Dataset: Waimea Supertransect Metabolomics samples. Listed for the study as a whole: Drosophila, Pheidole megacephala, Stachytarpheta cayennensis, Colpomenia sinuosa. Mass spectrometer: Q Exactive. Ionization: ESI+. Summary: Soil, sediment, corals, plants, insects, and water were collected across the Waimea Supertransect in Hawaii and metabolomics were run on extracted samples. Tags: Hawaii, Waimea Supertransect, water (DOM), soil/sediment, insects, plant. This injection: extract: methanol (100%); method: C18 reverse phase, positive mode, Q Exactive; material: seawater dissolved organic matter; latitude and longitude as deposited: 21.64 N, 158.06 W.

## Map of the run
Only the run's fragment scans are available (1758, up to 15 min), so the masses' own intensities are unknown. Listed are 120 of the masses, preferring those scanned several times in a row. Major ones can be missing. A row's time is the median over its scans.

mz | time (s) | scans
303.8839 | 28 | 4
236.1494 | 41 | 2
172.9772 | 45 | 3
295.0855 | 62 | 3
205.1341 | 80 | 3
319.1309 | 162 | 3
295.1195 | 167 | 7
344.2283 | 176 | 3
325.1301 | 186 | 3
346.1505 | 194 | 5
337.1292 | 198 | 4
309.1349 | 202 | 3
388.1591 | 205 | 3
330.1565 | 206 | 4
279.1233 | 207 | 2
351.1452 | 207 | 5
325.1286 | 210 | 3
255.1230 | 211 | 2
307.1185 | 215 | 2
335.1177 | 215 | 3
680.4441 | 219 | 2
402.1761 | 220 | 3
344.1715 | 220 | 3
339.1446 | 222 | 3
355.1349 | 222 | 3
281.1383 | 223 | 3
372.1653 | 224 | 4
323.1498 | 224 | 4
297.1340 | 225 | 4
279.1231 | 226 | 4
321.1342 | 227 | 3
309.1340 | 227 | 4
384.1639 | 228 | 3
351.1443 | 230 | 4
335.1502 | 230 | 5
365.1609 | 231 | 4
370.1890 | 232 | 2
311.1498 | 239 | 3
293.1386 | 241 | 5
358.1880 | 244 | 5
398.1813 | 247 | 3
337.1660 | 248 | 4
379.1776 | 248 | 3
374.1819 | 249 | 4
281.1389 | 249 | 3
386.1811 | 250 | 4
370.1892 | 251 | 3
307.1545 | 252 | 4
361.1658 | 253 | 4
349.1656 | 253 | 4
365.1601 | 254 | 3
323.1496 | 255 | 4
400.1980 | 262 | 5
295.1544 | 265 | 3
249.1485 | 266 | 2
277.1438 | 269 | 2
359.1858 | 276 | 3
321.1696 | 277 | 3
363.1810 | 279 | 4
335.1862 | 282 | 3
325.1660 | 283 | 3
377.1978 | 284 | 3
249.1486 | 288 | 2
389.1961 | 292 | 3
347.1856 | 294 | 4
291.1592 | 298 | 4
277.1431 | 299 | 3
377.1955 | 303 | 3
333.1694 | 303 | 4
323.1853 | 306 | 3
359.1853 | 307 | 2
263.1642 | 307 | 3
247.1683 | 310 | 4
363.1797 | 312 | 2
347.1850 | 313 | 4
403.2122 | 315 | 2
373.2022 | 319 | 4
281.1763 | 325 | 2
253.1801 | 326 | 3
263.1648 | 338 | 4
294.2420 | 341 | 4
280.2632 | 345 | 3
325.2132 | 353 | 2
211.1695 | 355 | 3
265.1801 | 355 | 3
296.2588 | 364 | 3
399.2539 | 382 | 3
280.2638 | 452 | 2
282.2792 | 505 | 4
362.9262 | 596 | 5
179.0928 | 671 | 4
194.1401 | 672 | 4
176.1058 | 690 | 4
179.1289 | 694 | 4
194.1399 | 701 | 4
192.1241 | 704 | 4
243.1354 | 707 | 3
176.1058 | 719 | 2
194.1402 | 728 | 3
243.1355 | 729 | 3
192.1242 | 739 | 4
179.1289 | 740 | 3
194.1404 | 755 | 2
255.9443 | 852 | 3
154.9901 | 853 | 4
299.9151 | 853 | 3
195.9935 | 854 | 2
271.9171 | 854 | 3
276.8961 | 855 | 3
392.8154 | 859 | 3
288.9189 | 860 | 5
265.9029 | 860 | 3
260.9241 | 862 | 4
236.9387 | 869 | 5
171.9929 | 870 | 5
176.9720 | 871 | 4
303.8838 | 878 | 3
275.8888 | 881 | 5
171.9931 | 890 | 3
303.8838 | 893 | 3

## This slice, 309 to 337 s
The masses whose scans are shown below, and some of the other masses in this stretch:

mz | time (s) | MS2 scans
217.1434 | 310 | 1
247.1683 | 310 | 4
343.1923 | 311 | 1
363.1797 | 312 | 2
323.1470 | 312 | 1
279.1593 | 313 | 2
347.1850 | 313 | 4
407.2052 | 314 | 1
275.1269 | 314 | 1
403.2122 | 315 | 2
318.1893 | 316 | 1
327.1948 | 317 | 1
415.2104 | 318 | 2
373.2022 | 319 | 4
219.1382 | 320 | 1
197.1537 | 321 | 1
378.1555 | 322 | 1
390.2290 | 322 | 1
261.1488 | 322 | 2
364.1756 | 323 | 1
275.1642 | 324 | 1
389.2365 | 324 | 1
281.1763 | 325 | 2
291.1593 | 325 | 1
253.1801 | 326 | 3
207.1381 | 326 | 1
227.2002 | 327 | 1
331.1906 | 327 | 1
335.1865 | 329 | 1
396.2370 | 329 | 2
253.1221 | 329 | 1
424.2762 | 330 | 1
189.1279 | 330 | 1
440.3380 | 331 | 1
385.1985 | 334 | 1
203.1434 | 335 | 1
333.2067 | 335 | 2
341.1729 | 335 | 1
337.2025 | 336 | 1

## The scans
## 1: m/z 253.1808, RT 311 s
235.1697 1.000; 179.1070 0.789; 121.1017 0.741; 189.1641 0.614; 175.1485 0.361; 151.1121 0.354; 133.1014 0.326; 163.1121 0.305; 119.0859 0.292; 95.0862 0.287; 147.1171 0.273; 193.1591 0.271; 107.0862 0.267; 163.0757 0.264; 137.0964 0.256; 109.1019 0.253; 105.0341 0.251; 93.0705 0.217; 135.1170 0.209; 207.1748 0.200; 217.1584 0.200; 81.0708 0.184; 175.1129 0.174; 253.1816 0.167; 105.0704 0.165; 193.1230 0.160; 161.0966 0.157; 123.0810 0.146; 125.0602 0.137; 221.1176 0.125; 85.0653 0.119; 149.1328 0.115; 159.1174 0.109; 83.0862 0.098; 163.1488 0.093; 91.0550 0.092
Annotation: Ion formula C15H25O3+; adduct and structure open. Estimated probability 1.00.
Annotated peaks:
- 81.0708: C6H9+
- 83.0862: C6H11+
- 85.0653: C5H9O+
- 91.0550: C7H7+
- 93.0705: C7H9+
- 95.0862: C7H11+
- 105.0341: C7H5O+
- 105.0704: C8H9+
- 107.0862: C8H11+
- 109.1019: C8H13+
- 119.0859: C9H11+
- 121.1017: C9H13+
- 123.0810: C8H11O+
- 125.0602: C7H9O2+
- 133.1014: C10H13+
- 135.1170: C10H15+
- 137.0964: C9H13O+
- 147.1171: C11H15+
- 149.1328: C11H17+
- 151.1121: C10H15O+
- 159.1174: C12H15+
- 163.1121: C11H15O+
- 163.1488: C12H19+
- 175.1129: C12H15O+
- 175.1485: C13H19+
- 179.1070: C11H15O2+
- 189.1641: C14H21+
- 193.1230: C12H17O2+
- 193.1591: C13H21O+
- 207.1748: C14H23O+
- 235.1697: C15H23O2+
- 253.1816: precursor

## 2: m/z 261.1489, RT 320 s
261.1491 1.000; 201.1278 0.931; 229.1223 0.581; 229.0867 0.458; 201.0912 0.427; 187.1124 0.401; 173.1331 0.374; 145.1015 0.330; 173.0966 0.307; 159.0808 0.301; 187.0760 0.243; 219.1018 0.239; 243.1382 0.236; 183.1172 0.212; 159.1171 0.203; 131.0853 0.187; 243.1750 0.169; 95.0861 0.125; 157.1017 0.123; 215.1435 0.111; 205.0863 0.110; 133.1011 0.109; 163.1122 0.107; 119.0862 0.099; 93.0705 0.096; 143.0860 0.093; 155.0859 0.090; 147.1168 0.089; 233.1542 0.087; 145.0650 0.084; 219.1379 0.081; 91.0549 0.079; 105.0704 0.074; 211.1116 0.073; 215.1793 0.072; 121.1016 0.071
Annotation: Ion formula C16H21O3+; adduct and structure open. Estimated probability 1.00.
Annotated peaks:
- 91.0549: C7H7+
- 93.0705: C7H9+
- 95.0861: C7H11+
- 105.0704: C8H9+
- 119.0862: C9H11+
- 121.1016: C9H13+
- 131.0853: C10H11+
- 133.1011: C10H13+
- 143.0860: C11H11+
- 145.0650: C10H9O+
- 145.1015: C11H13+
- 147.1168: C11H15+
- 155.0859: C12H11+
- 157.1017: C12H13+
- 159.0808: C11H11O+
- 159.1171: C12H15+
- 163.1122: C11H15O+
- 173.0966: C12H13O+
- 173.1331: C13H17+
- 183.1172: C14H15+
- 187.0760: C12H11O2+
- 187.1124: C13H15O+
- 201.0912: C13H13O2+
- 201.1278: C14H17O+
- 205.0863: C12H13O3+
- 211.1116: C15H15O+
- 215.1435: C15H19O+
- 219.1018: C13H15O3+
- 219.1379: C14H19O2+
- 229.1223: C15H17O2+
- 233.1542: C15H21O2+
- 243.1382: C16H19O2+
- 261.1491: precursor

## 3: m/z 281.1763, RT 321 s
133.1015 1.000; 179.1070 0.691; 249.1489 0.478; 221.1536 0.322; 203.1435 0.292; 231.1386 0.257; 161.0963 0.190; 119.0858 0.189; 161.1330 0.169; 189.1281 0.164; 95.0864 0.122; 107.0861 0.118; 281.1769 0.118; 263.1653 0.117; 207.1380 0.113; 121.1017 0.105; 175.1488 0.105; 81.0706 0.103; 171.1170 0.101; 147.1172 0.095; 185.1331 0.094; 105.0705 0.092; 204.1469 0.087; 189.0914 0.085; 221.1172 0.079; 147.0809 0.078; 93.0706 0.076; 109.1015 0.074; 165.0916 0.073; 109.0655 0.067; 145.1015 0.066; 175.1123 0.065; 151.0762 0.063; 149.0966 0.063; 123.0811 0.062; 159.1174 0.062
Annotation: Ion formula C16H25O4+; adduct and structure open. Estimated probability 1.00.
Annotated peaks:
- 81.0706: C6H9+
- 93.0706: C7H9+
- 95.0864: C7H11+
- 105.0705: C8H9+
- 107.0861: C8H11+
- 109.0655: C7H9O+
- 109.1015: C8H13+
- 119.0858: C9H11+
- 121.1017: C9H13+
- 123.0811: C8H11O+
- 133.1015: C10H13+
- 145.1015: C11H13+
- 147.0809: C10H11O+
- 147.1172: C11H15+
- 149.0966: C10H13O+
- 151.0762: C9H11O2+
- 159.1174: C12H15+
- 161.0963: C11H13O+
- 161.1330: C12H17+
- 165.0916: C10H13O2+
- 171.1170: C13H15+
- 175.1123: C12H15O+
- 175.1488: C13H19+
- 179.1070: C11H15O2+
- 185.1331: C14H17+
- 189.1281: C13H17O+
- 203.1435: C14H19O+
- 207.1380: C13H19O2+
- 221.1172: C13H17O3+
- 221.1536: C14H21O2+
- 231.1386: C15H19O2+
- 249.1489: C15H21O3+
- 263.1653: C16H23O3+
- 281.1769: precursor

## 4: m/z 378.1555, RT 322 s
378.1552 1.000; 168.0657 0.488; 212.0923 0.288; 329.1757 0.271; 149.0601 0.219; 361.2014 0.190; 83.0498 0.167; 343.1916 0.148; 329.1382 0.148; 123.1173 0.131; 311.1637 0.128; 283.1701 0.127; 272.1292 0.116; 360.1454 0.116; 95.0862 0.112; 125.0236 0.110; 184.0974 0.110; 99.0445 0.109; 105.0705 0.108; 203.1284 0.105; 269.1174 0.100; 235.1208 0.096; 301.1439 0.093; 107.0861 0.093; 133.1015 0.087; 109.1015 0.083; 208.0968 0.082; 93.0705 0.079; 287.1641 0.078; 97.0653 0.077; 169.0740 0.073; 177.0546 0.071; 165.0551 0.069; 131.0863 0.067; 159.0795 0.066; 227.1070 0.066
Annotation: Best ion formula, uncertain: C19H24NO7+. Estimated probability 0.65.
Annotated peaks:
- 83.0498: C5H7O+
- 93.0705: C7H9+
- 95.0862: C7H11+
- 97.0653: C6H9O+
- 99.0445: C5H7O2+
- 105.0705: C8H9+
- 107.0861: C8H11+
- 109.1015: C8H13+
- 123.1173: C9H15+
- 125.0236: C6H5O3+
- 131.0863: C10H11+
- 133.1015: C10H13+
- 149.0601: C9H9O2+
- 165.0551: C9H9O3+
- 168.0657: C8H10NO3+
- 169.0740: C8H11NO3+•
- 177.0546: C10H9O3+
- 184.0974: C9H14NO3+
- 203.1284: C10H19O4+
- 208.0968: C11H14NO3+
- 212.0923: C10H14NO4+
- 227.1070: C15H15O2+
- 235.1208: C13H17NO3+•
- 269.1174: C17H17O3+
- 272.1292: C16H18NO3+
- 287.1641: C18H23O3+
- 301.1439: C18H21O4+
- 360.1454: C19H22NO6+
- 378.1552: precursor

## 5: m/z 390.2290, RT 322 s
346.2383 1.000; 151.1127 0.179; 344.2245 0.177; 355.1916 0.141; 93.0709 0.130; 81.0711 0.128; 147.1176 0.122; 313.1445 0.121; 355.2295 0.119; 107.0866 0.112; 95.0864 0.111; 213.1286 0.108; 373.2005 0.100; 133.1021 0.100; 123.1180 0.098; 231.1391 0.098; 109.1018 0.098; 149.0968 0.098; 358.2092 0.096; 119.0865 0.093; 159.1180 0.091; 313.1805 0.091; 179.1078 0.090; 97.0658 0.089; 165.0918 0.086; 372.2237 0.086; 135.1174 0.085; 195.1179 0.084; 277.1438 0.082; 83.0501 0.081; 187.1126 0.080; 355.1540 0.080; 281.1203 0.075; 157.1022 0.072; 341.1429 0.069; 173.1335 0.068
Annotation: Best ion formula, uncertain: C22H32NO5+. Estimated probability 0.59.
Annotated peaks:
- 81.0711: C6H9+
- 83.0501: C5H7O+
- 93.0709: C7H9+
- 95.0864: C7H11+
- 97.0658: C6H9O+
- 107.0866: C8H11+
- 109.1018: C8H13+
- 119.0865: C9H11+
- 123.1180: C9H15+
- 133.1021: C10H13+
- 135.1174: C10H15+
- 147.1176: C11H15+
- 149.0968: C10H13O+
- 151.1127: C10H15O+
- 157.1022: C12H13+
- 159.1180: C12H15+
- 165.0918: C10H13O2+
- 173.1335: C13H17+
- 179.1078: C11H15O2+
- 187.1126: C13H15O+
- 195.1179: C15H15+
- 213.1286: C15H17O+
- 231.1391: C15H19O2+
- 277.1438: C16H21O4+
- 313.1445: C19H21O4+
- 313.1805: C20H25O3+
- 344.2245: C21H30NO3+
- 346.2383: C21H32NO3+
- 355.1916: C22H27O4+

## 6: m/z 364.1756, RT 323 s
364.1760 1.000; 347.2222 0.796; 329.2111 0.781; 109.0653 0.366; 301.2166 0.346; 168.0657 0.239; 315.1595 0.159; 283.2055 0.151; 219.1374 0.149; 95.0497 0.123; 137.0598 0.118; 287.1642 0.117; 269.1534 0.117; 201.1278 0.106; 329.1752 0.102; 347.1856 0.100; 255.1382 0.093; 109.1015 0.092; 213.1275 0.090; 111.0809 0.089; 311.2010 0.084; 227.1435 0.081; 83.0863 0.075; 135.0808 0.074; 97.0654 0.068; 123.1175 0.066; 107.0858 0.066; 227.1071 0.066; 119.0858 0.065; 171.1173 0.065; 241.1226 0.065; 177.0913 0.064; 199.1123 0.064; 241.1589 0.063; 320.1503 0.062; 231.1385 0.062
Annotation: Ion formula C19H26NO6+; adduct and structure open. This scan alone may not settle the call.

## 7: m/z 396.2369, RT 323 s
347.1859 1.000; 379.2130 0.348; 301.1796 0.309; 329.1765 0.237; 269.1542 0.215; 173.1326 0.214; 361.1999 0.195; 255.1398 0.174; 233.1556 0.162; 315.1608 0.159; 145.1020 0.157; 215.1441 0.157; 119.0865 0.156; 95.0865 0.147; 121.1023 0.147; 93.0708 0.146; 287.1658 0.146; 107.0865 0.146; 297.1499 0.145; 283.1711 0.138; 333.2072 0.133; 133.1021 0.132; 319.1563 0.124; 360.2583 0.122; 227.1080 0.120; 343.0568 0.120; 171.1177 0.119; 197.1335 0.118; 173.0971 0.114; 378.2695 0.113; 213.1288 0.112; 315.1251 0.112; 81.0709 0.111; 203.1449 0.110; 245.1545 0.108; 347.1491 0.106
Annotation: Best ion formula, uncertain: C21H34NO6+. Estimated probability 0.83.
Annotated peaks:
- 81.0709: C6H9+
- 93.0708: C7H9+
- 95.0865: C7H11+
- 107.0865: C8H11+
- 119.0865: C9H11+
- 121.1023: C9H13+
- 133.1021: C10H13+
- 145.1020: C11H13+
- 171.1177: C13H15+
- 173.0971: C12H13O+
- 173.1326: C13H17+
- 197.1335: C15H17+
- 203.1449: C14H19O+
- 213.1288: C15H17O+
- 215.1441: C15H19O+
- 233.1556: C15H21O2+
- 245.1545: C16H21O2+
- 269.1542: C18H21O2+
- 283.1711: C19H23O2+
- 287.1658: C18H23O3+
- 297.1499: C19H21O3+
- 301.1796: C19H25O3+
- 315.1608: C19H23O4+
- 319.1563: C18H23O5+
- 329.1765: C20H25O4+
- 333.2072: C20H29O4+
- 347.1859: C20H27O5+
- 379.2130: C21H31O6+

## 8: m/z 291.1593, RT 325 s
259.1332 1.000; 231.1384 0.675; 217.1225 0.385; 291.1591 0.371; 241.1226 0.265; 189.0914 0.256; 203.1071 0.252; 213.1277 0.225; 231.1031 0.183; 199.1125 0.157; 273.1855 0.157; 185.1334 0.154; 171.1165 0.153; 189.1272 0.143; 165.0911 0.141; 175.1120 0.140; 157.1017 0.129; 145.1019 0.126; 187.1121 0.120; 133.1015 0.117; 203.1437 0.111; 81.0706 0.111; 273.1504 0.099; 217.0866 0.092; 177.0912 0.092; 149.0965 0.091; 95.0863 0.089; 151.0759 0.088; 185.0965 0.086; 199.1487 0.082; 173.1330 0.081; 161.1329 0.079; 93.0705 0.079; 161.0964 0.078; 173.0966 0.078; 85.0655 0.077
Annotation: Ion formula C17H23O4+; adduct and structure open. Estimated probability 1.00.
Annotated peaks:
- 81.0706: C6H9+
- 85.0655: C5H9O+
- 93.0705: C7H9+
- 95.0863: C7H11+
- 133.1015: C10H13+
- 145.1019: C11H13+
- 149.0965: C10H13O+
- 151.0759: C9H11O2+
- 157.1017: C12H13+
- 161.0964: C11H13O+
- 161.1329: C12H17+
- 165.0911: C10H13O2+
- 173.0966: C12H13O+
- 173.1330: C13H17+
- 175.1120: C12H15O+
- 177.0912: C11H13O2+
- 185.0965: C13H13O+
- 185.1334: C14H17+
- 187.1121: C13H15O+
- 189.0914: C12H13O2+
- 199.1125: C14H15O+
- 199.1487: C15H19+
- 203.1071: C13H15O2+
- 203.1437: C14H19O+
- 213.1277: C15H17O+
- 217.0866: C13H13O3+
- 217.1225: C14H17O2+
- 231.1031: C14H15O3+
- 231.1384: C15H19O2+
- 241.1226: C16H17O2+
- 259.1332: C16H19O3+
- 273.1504: C17H21O3+
- 291.1591: precursor

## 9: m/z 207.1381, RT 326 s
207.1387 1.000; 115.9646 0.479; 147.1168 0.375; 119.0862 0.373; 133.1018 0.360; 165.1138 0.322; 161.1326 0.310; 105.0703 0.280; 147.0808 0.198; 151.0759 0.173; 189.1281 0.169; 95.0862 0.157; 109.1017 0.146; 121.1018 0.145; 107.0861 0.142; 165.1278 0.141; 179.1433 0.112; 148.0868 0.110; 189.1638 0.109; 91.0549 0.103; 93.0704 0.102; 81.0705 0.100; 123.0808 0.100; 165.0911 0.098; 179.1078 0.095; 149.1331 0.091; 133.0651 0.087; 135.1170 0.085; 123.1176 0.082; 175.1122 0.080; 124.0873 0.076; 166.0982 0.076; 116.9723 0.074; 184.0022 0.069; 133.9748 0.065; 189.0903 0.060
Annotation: Best ion formula, uncertain: C13H19O2+. Estimated probability 0.86.
Annotated peaks:
- 81.0705: C6H9+
- 91.0549: C7H7+
- 93.0704: C7H9+
- 95.0862: C7H11+
- 105.0703: C8H9+
- 107.0861: C8H11+
- 109.1017: C8H13+
- 119.0862: C9H11+
- 121.1018: C9H13+
- 123.0808: C8H11O+
- 123.1176: C9H15+
- 133.0651: C9H9O+
- 133.1018: C10H13+
- 135.1170: C10H15+
- 147.0808: C10H11O+
- 147.1168: C11H15+
- 149.1331: C11H17+
- 151.0759: C9H11O2+
- 161.1326: C12H17+
- 165.0911: C10H13O2+
- 165.1278: C11H17O+
- 175.1122: C12H15O+
- 179.1078: C11H15O2+
- 179.1433: C12H19O+
- 189.1281: C13H17O+
- 207.1387: precursor

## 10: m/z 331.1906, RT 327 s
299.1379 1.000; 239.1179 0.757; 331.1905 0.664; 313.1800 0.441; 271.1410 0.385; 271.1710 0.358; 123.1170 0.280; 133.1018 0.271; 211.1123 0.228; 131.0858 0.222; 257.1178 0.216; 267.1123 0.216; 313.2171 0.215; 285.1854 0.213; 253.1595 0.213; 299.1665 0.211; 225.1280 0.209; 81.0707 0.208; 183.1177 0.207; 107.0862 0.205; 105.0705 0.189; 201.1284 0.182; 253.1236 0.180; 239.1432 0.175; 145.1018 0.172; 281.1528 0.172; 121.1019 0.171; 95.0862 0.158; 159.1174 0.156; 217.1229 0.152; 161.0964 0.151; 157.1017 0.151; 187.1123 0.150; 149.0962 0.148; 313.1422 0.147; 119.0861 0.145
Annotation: Ion formula C20H27O4+; adduct and structure open. Estimated probability 1.00.
Annotated peaks:
- 81.0707: C6H9+
- 95.0862: C7H11+
- 105.0705: C8H9+
- 107.0862: C8H11+
- 119.0861: C9H11+
- 121.1019: C9H13+
- 123.1170: C9H15+
- 131.0858: C10H11+
- 133.1018: C10H13+
- 145.1018: C11H13+
- 149.0962: C10H13O+
- 157.1017: C12H13+
- 159.1174: C12H15+
- 161.0964: C11H13O+
- 183.1177: C14H15+
- 187.1123: C13H15O+
- 201.1284: C14H17O+
- 211.1123: C15H15O+
- 217.1229: C14H17O2+
- 225.1280: C16H17O+
- 239.1432: C17H19O+
- 253.1236: C17H17O2+
- 253.1595: C18H21O+
- 257.1178: C16H17O3+
- 271.1710: C18H23O2+
- 285.1854: C19H25O2+
- 299.1665: C19H23O3+
- 313.1800: C20H25O3+
- 331.1905: precursor

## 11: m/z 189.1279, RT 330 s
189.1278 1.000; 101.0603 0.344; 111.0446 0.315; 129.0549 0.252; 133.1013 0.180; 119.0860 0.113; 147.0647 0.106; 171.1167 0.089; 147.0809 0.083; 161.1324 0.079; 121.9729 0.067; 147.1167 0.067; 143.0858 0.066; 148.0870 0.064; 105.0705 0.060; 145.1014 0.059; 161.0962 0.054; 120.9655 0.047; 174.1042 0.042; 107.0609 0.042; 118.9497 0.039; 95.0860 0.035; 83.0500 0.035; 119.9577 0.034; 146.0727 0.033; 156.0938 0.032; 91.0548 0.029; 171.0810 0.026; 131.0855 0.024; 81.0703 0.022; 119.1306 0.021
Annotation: Best ion formula, uncertain: C13H17O+.

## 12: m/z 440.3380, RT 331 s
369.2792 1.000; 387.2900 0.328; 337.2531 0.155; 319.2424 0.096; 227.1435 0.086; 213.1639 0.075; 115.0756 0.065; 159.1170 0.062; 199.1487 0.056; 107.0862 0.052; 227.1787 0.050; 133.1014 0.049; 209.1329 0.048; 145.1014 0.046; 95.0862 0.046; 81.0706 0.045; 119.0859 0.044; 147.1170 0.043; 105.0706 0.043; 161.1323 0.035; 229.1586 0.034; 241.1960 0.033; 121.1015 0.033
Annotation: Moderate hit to Cholic Acid, Methyl Ester, C12CC(O)CCC1(C)C1CC(O)C3(C)C(C(C)CCC(=O)OC)CCC3C1C(O)C2; C25H42O5 as [M+NH4]+. The formula is firmer than the structure. Compound class: Lipids and lipid-like molecules / Steroids and steroid derivatives.
Annotated peaks:
- 115.0756: C6H11O2+
- 159.1170: C12H15+
- 199.1487: C15H19+
- 209.1329: C16H17+
- 213.1639: C16H21+
- 241.1960: C18H25+
- 337.2531: C24H33O+
- 369.2792: C25H37O2+
- 387.2900: C25H39O3+

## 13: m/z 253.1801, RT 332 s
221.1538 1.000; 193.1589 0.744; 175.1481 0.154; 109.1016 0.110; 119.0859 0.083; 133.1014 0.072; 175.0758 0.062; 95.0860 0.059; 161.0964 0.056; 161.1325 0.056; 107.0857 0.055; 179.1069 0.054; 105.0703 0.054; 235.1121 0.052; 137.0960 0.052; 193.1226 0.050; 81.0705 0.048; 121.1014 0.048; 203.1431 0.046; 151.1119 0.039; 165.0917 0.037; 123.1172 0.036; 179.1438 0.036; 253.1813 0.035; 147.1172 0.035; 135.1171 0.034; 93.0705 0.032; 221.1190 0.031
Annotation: Ion C15H25O3+, likely [M+H]+ of C15H24O3; structure open. Estimated probability 0.94.
Annotated peaks:
- 81.0705: C6H9+
- 95.0860: C7H11+
- 105.0703: C8H9+
- 107.0857: C8H11+
- 109.1016: C8H13+
- 119.0859: C9H11+
- 121.1014: C9H13+
- 133.1014: C10H13+
- 137.0960: C9H13O+
- 161.1325: C12H17+
- 175.1481: C13H19+
- 179.1069: C11H15O2+
- 193.1226: C12H17O2+
- 193.1589: C13H21O+
- 203.1431: C14H19O+
- 221.1538: C14H21O2+
- 253.1813: precursor

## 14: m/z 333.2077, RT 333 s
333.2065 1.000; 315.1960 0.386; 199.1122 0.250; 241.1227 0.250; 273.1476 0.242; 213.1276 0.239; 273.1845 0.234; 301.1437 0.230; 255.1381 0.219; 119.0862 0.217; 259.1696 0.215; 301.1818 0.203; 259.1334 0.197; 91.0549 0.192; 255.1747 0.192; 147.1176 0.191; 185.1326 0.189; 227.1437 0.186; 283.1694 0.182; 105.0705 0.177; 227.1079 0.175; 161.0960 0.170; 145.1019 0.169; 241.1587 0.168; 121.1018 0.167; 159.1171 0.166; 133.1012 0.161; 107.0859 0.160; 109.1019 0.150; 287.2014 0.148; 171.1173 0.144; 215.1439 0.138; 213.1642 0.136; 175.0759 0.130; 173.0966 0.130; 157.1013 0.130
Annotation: Ion formula C20H29O4+; adduct and structure open. Estimated probability 1.00.
Annotated peaks:
- 91.0549: C7H7+
- 105.0705: C8H9+
- 107.0859: C8H11+
- 109.1019: C8H13+
- 119.0862: C9H11+
- 121.1018: C9H13+
- 133.1012: C10H13+
- 145.1019: C11H13+
- 147.1176: C11H15+
- 157.1013: C12H13+
- 159.1171: C12H15+
- 161.0960: C11H13O+
- 171.1173: C13H15+
- 173.0966: C12H13O+
- 175.0759: C11H11O2+
- 185.1326: C14H17+
- 199.1122: C14H15O+
- 213.1276: C15H17O+
- 213.1642: C16H21+
- 215.1439: C15H19O+
- 227.1437: C16H19O+
- 241.1587: C17H21O+
- 255.1381: C17H19O2+
- 255.1747: C18H23O+
- 259.1334: C16H19O3+
- 259.1696: C17H23O2+
- 283.1694: C19H23O2+
- 287.2014: C19H27O2+
- 301.1818: C19H25O3+
- 315.1960: C20H27O3+
- 333.2065: precursor

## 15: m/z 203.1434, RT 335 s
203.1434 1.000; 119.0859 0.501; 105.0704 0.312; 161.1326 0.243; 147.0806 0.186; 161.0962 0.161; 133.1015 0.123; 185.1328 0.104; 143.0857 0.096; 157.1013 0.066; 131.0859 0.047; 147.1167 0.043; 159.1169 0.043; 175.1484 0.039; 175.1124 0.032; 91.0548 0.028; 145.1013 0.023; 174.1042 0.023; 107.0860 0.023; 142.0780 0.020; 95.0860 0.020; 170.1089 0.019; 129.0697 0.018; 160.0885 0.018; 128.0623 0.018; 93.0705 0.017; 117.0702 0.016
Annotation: Level 3: related to the [M+H-H2O]+ ion of 3-(2-methylpropyl)-3a,4,5,6-tetrahydro-2-benzofuran-1(3h)-one, CC(C)CC1OC(=O)C2=CCCCC21, with +C2H2 (+26.0157 Da). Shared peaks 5, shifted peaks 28. Ion formula C14H19O+. Suggests C2H2 more (two carbons and a double bond). The scaffold is a hypothesis.
Annotated peaks:
- 91.0548: C7H7+
- 93.0705: C7H9+
- 95.0860: C7H11+
- 105.0704: C8H9+
- 107.0860: C8H11+
- 117.0702: C9H9+
- 119.0859: C9H11+
- 129.0697: C10H9+
- 131.0859: C10H11+
- 133.1015: C10H13+
- 143.0857: C11H11+
- 145.1013: C11H13+
- 147.0806: C10H11O+
- 147.1167: C11H15+
- 157.1013: C12H13+
- 159.1169: C12H15+
- 161.0962: C11H13O+
- 161.1326: C12H17+
- 175.1124: C12H15O+
- 175.1484: C13H19+
- 185.1328: C14H17+
- 203.1434: precursor

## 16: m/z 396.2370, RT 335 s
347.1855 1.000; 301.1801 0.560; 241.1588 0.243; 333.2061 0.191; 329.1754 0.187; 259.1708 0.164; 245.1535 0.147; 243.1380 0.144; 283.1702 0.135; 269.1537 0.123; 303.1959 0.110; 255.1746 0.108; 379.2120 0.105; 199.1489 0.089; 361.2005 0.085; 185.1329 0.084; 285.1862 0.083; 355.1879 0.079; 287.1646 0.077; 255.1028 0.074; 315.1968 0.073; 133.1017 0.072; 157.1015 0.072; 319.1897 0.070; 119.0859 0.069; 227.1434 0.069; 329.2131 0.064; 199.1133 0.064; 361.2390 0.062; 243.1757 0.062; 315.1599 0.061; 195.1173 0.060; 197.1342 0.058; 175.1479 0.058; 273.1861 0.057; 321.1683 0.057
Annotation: Ion C21H34NO6+, likely [M+NH4]+ of C21H30O6; structure open. Estimated probability 0.95.
Annotated peaks:
- 119.0859: C9H11+
- 133.1017: C10H13+
- 157.1015: C12H13+
- 175.1479: C13H19+
- 185.1329: C14H17+
- 195.1173: C15H15+
- 197.1342: C15H17+
- 199.1133: C14H15O+
- 199.1489: C15H19+
- 243.1757: C17H23O+
- 245.1535: C16H21O2+
- 255.1746: C18H23O+
- 259.1708: C17H23O2+
- 269.1537: C18H21O2+
- 273.1861: C18H25O2+
- 283.1702: C19H23O2+
- 285.1862: C19H25O2+
- 287.1646: C18H23O3+
- 301.1801: C19H25O3+
- 303.1959: C19H27O3+
- 315.1599: C19H23O4+
- 315.1968: C20H27O3+
- 329.1754: C20H25O4+
- 333.2061: C20H29O4+
- 347.1855: C20H27O5+
- 379.2120: C21H31O6+

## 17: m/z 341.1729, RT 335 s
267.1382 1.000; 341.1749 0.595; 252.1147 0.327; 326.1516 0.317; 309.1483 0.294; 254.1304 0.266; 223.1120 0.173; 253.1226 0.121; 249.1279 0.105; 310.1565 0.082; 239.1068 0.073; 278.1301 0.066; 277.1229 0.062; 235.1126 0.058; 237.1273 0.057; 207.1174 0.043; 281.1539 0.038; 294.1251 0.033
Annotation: Ion formula C21H25O4+; adduct and structure open. Estimated probability 0.99.
Annotated peaks:
- 207.1174: C16H15+
- 223.1120: C16H15O+
- 235.1126: C17H15O+
- 237.1273: C17H17O+
- 239.1068: C16H15O2+
- 249.1279: C18H17O+
- 252.1147: C17H16O2+•
- 253.1226: C17H17O2+
- 254.1304: C17H18O2+•
- 267.1382: C18H19O2+
- 277.1229: C19H17O2+
- 309.1483: C20H21O3+
- 326.1516: C20H22O4+•
- 341.1749: precursor

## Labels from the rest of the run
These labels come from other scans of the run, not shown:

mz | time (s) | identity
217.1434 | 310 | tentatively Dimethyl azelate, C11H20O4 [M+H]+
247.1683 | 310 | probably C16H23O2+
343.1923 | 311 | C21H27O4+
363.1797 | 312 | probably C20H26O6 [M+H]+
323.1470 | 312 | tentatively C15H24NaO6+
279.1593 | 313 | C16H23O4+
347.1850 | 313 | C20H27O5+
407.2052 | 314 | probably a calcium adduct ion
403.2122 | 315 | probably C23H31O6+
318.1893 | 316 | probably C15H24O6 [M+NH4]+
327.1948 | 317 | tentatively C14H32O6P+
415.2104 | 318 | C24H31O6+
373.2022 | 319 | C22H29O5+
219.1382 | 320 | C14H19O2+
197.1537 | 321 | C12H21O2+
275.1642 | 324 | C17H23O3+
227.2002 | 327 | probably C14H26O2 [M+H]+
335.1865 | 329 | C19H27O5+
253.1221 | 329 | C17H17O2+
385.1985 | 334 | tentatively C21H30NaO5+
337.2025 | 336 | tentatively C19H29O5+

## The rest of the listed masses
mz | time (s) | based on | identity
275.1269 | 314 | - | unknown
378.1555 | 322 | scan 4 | tentatively C19H24NO7+
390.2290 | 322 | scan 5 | tentatively C22H32NO5+
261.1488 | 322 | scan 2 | C16H21O3+
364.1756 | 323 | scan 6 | probably C19H26NO6+
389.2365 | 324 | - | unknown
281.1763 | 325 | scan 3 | C16H25O4+
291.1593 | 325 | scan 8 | C17H23O4+
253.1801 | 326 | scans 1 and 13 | probably C15H24O3 [M+H]+
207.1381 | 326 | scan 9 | tentatively C13H19O2+
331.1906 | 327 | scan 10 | C20H27O4+
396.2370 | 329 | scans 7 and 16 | probably C21H30O6 [M+NH4]+
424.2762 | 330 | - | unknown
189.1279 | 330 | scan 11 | tentatively C13H17O+
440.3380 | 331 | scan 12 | tentatively Cholic Acid, Methyl Ester or an isomer, C25H42O5 [M+NH4]+
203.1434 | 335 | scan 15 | C14H19O+
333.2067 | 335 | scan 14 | C20H29O4+
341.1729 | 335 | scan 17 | C21H25O4+